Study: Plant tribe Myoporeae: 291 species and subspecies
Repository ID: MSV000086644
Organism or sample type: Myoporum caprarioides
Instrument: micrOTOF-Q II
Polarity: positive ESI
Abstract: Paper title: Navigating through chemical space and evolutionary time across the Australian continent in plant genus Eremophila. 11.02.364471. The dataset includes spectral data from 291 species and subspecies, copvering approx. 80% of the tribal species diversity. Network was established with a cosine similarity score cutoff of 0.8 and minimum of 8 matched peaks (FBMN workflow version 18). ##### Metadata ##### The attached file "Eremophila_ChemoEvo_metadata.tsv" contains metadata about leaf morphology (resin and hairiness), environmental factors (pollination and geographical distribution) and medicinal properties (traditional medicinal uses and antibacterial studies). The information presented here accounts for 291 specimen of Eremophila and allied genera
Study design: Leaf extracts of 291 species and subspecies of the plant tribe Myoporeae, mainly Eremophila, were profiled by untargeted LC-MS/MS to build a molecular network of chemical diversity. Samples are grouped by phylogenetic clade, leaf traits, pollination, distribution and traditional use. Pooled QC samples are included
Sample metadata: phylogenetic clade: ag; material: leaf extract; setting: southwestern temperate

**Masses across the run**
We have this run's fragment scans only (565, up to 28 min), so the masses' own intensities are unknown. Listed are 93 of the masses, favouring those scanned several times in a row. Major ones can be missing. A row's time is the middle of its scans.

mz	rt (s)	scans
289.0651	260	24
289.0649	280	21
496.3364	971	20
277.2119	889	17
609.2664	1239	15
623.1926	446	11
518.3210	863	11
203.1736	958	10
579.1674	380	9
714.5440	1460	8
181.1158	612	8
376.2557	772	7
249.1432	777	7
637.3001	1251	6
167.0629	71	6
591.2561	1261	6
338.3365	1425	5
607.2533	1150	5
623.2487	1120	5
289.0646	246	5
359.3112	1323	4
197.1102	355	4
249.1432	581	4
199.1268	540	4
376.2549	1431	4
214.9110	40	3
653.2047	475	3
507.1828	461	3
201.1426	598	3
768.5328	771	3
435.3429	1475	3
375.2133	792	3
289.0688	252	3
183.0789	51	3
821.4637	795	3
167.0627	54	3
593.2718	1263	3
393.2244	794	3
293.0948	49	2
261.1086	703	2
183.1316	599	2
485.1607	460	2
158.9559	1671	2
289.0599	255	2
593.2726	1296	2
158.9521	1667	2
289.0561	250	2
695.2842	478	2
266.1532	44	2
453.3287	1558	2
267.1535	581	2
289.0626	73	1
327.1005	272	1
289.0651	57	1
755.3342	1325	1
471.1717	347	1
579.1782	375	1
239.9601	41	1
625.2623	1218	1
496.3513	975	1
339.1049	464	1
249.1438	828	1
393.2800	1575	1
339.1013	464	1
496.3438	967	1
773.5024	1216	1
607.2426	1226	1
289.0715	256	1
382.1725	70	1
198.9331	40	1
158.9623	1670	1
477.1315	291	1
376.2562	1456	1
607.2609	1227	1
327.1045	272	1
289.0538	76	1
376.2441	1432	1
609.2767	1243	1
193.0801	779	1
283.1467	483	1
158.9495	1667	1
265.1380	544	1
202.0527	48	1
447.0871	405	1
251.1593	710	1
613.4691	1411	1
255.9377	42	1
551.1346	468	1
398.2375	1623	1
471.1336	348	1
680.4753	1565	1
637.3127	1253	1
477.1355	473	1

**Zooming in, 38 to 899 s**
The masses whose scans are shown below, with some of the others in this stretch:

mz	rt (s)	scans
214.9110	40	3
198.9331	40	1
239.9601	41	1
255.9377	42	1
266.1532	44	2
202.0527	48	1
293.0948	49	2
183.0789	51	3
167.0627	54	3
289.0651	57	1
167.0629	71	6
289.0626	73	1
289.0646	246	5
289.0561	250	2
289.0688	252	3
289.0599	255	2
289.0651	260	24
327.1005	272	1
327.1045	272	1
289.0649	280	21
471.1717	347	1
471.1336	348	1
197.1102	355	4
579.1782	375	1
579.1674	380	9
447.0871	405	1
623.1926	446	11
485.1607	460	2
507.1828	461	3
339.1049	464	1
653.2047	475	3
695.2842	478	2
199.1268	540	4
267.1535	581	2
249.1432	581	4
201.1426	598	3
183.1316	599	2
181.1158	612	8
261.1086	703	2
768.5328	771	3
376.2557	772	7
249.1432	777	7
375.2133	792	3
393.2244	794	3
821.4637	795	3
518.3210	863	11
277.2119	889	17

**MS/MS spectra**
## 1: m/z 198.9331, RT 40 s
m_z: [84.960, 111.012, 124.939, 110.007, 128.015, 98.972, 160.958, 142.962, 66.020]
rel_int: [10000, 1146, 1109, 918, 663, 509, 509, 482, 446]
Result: Likely inorganic or metal-containing ion. (p = 0.80)

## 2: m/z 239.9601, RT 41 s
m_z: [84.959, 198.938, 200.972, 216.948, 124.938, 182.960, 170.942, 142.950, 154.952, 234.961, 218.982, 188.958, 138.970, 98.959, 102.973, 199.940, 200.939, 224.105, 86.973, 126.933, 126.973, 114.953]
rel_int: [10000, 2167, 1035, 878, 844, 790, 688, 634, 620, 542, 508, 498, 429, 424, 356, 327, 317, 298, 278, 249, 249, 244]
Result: Likely inorganic or metal-containing ion. (p = 0.80)

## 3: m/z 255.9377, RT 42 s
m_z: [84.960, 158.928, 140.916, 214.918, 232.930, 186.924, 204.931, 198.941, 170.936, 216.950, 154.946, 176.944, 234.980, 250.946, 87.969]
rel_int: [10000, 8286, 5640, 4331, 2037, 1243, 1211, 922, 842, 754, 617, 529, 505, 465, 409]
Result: Likely inorganic or metal-containing ion. (p = 0.80)

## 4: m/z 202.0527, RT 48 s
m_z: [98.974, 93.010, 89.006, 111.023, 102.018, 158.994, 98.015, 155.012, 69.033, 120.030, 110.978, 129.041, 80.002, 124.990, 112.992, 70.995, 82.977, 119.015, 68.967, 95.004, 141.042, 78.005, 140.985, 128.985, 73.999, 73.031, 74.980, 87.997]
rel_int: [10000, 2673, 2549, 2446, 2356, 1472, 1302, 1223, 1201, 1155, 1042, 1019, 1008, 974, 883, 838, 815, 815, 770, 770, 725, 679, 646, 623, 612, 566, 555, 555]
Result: Likely calcium adduct ion: CaC8H13NONa+. (p = 0.56)

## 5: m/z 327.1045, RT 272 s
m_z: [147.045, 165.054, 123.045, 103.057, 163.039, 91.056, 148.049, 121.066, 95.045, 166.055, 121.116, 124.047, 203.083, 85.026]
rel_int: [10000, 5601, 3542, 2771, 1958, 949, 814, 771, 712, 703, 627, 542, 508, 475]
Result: Losses from the precursor: C6H10O5 to 165.054. Tentatively O=C(O)C=Cc1ccccc1OC1OC(CO)C(O)C(O)C1O or a related isomer (C15H18O8, [M+H]+). (p = 0.67) Likely class: Organooxygen compounds.

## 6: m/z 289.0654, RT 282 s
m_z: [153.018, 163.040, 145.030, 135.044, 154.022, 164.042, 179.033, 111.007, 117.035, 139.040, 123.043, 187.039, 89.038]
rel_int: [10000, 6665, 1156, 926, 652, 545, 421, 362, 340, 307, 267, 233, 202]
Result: Ion C15H13O6+, likely [M+H]+ of C15H12O6; structure open. (p = 0.77).
Chance of each structure for C15H12O6 [M+H]+: Eriodictyol, O=C1CC(c2ccc(O)c(O)c2)Oc2cc(O)cc(O)c21 0.26 | Okanin, O=C(C=Cc1ccc(O)c(O)c1)c1ccc(O)c(O)c1O 0.07 | 2',3,4,4',6'-pentahydroxychalcone, O=C(C=Cc1ccc(O)c(O)c1)c1c(O)cc(O)cc1O 0.04 | not listed 0.63

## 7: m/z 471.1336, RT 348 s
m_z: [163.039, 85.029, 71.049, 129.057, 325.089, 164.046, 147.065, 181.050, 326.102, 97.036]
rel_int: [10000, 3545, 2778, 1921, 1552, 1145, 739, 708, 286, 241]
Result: Likely metal adduct ion. (p = 0.58)

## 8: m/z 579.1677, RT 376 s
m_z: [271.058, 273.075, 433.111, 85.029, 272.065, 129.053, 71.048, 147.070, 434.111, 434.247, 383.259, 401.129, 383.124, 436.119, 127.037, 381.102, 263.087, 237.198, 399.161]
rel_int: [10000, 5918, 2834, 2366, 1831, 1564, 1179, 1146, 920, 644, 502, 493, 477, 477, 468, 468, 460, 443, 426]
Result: Losses from the precursor: C6H10O4 to 433.111. Ion C27H31O14+, likely [M+H]+ of C27H30O14; structure open. (p = 0.81)

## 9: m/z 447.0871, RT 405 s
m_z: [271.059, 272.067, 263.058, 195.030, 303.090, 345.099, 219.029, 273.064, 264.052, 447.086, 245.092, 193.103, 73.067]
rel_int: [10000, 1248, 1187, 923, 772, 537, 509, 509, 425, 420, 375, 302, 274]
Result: Losses from the precursor: C6H8O6 to 271.059. Likely apigenin-7-O-glucuronide, O=C(O)C1OC(Oc2cc(O)c3c(=O)cc(-c4ccc(O)cc4)oc3c2)C(O)C(O)C1O or a close isomer (C21H18O11, [M+H]+). (p = 0.73). Likely class: Flavonoids.
Chance of each structure for C21H18O11 [M+H]+: apigenin-7-O-glucuronide, O=C(O)C1OC(Oc2cc(O)c3c(=O)cc(-c4ccc(O)cc4)oc3c2)C(O)C(O)C1O 0.17 | baicalin, O=C(O)C1OC(Oc2cc3oc(-c4ccccc4)cc(=O)c3c(O)c2O)C(O)C(O)C1O 0.08 | not listed 0.75

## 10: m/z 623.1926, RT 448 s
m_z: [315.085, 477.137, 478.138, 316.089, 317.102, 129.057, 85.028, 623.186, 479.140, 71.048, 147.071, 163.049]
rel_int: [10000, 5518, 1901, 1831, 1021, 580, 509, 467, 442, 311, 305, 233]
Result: Losses from the precursor: C6H10O4 to 477.137. Ion C29H35O15+, likely [M+H]+ of C29H34O15; structure open. This scan alone may not settle the call. (p = 0.84).
Chance of each structure for C29H34O15 [M+H]+: Pectolinarin, COc1ccc(-c2cc(=O)c3c(O)c(OC)c(OC4OC(COC5OC(C)C(O)C(O)C5O)C(O)C(O)C4O)cc3o2)cc1 0.07 | COc1cc(O)c2c(=O)c(OC)c(-c3ccc(OC4OC(COC5OC(C)C(O)C(O)C5O)C(O)C(O)C4O)cc3)oc2c1 0.03 | not listed 0.90

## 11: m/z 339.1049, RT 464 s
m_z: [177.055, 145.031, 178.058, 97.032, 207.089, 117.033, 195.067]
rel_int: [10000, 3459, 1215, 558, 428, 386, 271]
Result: Losses from the precursor: C6H10O5 to 177.055. Best ion formula, uncertain: C16H19O8+. (p = 0.79) Likely class: Cinnamic acids and derivatives.

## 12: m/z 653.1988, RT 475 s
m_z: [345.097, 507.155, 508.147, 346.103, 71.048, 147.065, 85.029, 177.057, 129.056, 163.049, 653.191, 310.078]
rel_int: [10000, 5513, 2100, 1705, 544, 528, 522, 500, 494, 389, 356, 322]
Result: Tentatively 3',4',5'-Trimethoxytricetin 7-[rhamnosyl-(1->6)-glucoside], COc1cc(-c2cc(=O)c3c(O)cc(OC4OC(COC5OC(C)C(O)C(O)C5O)C(O)C(O)C4O)cc3o2)cc(OC)c1OC or a related isomer (C30H36O16, [M+H]+). (p = 0.54) Likely class: Flavonoids. This scan alone may not settle the call.

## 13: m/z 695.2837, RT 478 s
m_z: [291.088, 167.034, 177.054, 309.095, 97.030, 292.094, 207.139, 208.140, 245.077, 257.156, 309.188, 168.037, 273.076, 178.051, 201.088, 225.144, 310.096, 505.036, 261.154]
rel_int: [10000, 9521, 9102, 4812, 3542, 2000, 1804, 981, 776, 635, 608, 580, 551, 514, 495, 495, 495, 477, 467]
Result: Best ion formula, uncertain: C34H47O15+. This scan alone may not settle the call. (p = 0.69)

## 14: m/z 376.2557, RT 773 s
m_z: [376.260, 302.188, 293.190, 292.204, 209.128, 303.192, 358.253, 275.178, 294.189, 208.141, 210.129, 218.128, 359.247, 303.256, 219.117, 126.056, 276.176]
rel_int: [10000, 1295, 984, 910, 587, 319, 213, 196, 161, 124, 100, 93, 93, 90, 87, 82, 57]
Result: Best ion formula, uncertain: C21H34N3O3+.

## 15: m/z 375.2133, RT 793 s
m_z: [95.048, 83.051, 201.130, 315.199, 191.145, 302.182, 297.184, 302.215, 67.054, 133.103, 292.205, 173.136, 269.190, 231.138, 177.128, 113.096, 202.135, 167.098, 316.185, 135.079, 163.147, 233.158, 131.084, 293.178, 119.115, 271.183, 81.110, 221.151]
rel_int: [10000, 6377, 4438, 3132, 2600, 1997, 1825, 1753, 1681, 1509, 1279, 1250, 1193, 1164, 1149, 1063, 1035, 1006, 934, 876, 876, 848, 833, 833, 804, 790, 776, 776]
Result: Best ion formula, uncertain: C22H31O5+. (p = 0.80)

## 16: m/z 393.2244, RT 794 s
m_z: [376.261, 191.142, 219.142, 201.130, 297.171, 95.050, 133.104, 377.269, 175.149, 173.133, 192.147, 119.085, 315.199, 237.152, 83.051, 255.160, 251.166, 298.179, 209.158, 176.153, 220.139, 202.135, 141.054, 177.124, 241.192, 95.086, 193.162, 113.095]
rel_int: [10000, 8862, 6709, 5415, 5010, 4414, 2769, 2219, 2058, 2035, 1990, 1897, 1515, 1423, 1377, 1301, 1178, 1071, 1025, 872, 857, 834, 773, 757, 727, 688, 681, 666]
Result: Best ion formula, uncertain: C22H33O6+. Another ion of the same compound would help confirm this. (p = 0.70)

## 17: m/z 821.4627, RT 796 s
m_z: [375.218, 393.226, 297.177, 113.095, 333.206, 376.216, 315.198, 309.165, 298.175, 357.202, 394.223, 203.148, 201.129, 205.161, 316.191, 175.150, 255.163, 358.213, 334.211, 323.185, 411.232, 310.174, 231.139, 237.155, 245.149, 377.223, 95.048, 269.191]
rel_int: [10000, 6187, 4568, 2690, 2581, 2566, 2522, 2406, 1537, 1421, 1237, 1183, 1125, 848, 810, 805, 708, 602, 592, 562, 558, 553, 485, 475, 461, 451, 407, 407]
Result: Best ion formula, uncertain: C44H69O14+. This scan alone may not settle the call. (p = 0.67)

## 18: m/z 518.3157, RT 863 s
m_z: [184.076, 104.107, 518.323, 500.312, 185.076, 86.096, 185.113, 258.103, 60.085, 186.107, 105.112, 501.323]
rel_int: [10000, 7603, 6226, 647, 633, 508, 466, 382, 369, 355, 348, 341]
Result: Ion C26H49NO7P+, likely [M+H]+ of C26H48NO7P; structure open. (p = 0.89) Likely class: Glycerophospholipids.

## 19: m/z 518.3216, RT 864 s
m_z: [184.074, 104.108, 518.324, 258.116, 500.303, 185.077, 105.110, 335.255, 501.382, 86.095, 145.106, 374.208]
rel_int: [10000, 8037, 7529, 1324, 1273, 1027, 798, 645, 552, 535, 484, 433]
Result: Ion C26H49NO7P+, likely [M+H]+ of C26H48NO7P; structure open. (p = 0.87) Likely class: Glycerophospholipids.

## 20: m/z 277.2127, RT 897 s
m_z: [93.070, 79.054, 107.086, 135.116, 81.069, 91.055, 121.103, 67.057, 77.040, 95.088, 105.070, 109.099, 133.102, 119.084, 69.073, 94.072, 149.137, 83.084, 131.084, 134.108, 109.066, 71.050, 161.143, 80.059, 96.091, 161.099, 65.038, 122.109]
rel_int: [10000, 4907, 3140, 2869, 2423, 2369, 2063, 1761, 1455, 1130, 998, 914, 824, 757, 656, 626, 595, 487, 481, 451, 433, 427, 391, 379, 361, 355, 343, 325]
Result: Best ion formula, uncertain: C18H29O2+. This scan alone may not settle the call. (p = 0.59)

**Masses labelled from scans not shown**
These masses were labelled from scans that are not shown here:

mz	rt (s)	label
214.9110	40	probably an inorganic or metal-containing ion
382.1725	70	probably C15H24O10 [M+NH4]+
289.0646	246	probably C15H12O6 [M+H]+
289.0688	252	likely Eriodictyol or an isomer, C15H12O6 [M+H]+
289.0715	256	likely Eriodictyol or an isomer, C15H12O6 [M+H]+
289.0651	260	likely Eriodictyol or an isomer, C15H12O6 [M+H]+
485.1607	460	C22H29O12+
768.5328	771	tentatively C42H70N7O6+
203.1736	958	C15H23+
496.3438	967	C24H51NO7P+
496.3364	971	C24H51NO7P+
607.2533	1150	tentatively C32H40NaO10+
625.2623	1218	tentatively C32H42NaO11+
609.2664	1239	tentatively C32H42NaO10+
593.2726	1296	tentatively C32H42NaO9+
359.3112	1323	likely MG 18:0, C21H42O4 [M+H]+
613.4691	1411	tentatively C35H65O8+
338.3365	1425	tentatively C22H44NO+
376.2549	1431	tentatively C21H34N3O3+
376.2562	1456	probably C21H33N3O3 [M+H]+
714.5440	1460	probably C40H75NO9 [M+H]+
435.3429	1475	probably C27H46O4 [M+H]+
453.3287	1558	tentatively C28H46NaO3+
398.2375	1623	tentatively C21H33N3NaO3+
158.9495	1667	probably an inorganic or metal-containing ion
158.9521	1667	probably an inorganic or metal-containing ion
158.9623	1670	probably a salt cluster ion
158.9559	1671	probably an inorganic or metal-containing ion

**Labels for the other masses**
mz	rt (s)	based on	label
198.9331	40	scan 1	probably an inorganic or metal-containing ion
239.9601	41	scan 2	probably an inorganic or metal-containing ion
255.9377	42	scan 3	probably an inorganic or metal-containing ion
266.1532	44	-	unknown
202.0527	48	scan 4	probably a calcium adduct ion
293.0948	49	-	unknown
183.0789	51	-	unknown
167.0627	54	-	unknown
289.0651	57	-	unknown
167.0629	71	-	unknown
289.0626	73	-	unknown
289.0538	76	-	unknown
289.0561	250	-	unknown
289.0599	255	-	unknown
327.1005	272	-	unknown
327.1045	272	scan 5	tentatively O=C(O)C=Cc1ccccc1OC1OC(CO)C(O)C(O)C1O or an isomer, C15H18O8 [M+H]+
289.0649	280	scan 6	probably C15H12O6 [M+H]+
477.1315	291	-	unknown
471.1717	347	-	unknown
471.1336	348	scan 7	probably a metal adduct ion
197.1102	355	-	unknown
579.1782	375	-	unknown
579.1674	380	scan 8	probably C27H30O14 [M+H]+
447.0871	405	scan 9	likely apigenin-7-O-glucuronide or an isomer, C21H18O11 [M+H]+
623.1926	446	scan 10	probably C29H34O15 [M+H]+
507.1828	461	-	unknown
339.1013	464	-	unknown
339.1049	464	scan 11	tentatively C16H19O8+
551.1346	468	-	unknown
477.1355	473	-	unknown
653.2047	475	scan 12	tentatively 3',4',5'-Trimethoxytricetin 7-[rhamnosyl-(1->6)-glucoside] or an isomer, C30H36O16 [M+H]+
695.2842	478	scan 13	tentatively C34H47O15+
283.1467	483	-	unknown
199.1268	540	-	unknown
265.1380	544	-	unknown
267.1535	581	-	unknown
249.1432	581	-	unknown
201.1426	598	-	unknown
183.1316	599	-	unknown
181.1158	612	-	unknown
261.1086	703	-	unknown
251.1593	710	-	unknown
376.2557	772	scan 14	tentatively C21H34N3O3+
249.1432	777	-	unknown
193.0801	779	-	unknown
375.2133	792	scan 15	tentatively C22H31O5+
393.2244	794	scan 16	tentatively C22H33O6+
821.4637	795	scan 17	tentatively C44H69O14+
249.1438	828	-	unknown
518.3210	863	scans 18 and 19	probably C26H48NO7P [M+H]+
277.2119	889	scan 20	tentatively C18H29O2+
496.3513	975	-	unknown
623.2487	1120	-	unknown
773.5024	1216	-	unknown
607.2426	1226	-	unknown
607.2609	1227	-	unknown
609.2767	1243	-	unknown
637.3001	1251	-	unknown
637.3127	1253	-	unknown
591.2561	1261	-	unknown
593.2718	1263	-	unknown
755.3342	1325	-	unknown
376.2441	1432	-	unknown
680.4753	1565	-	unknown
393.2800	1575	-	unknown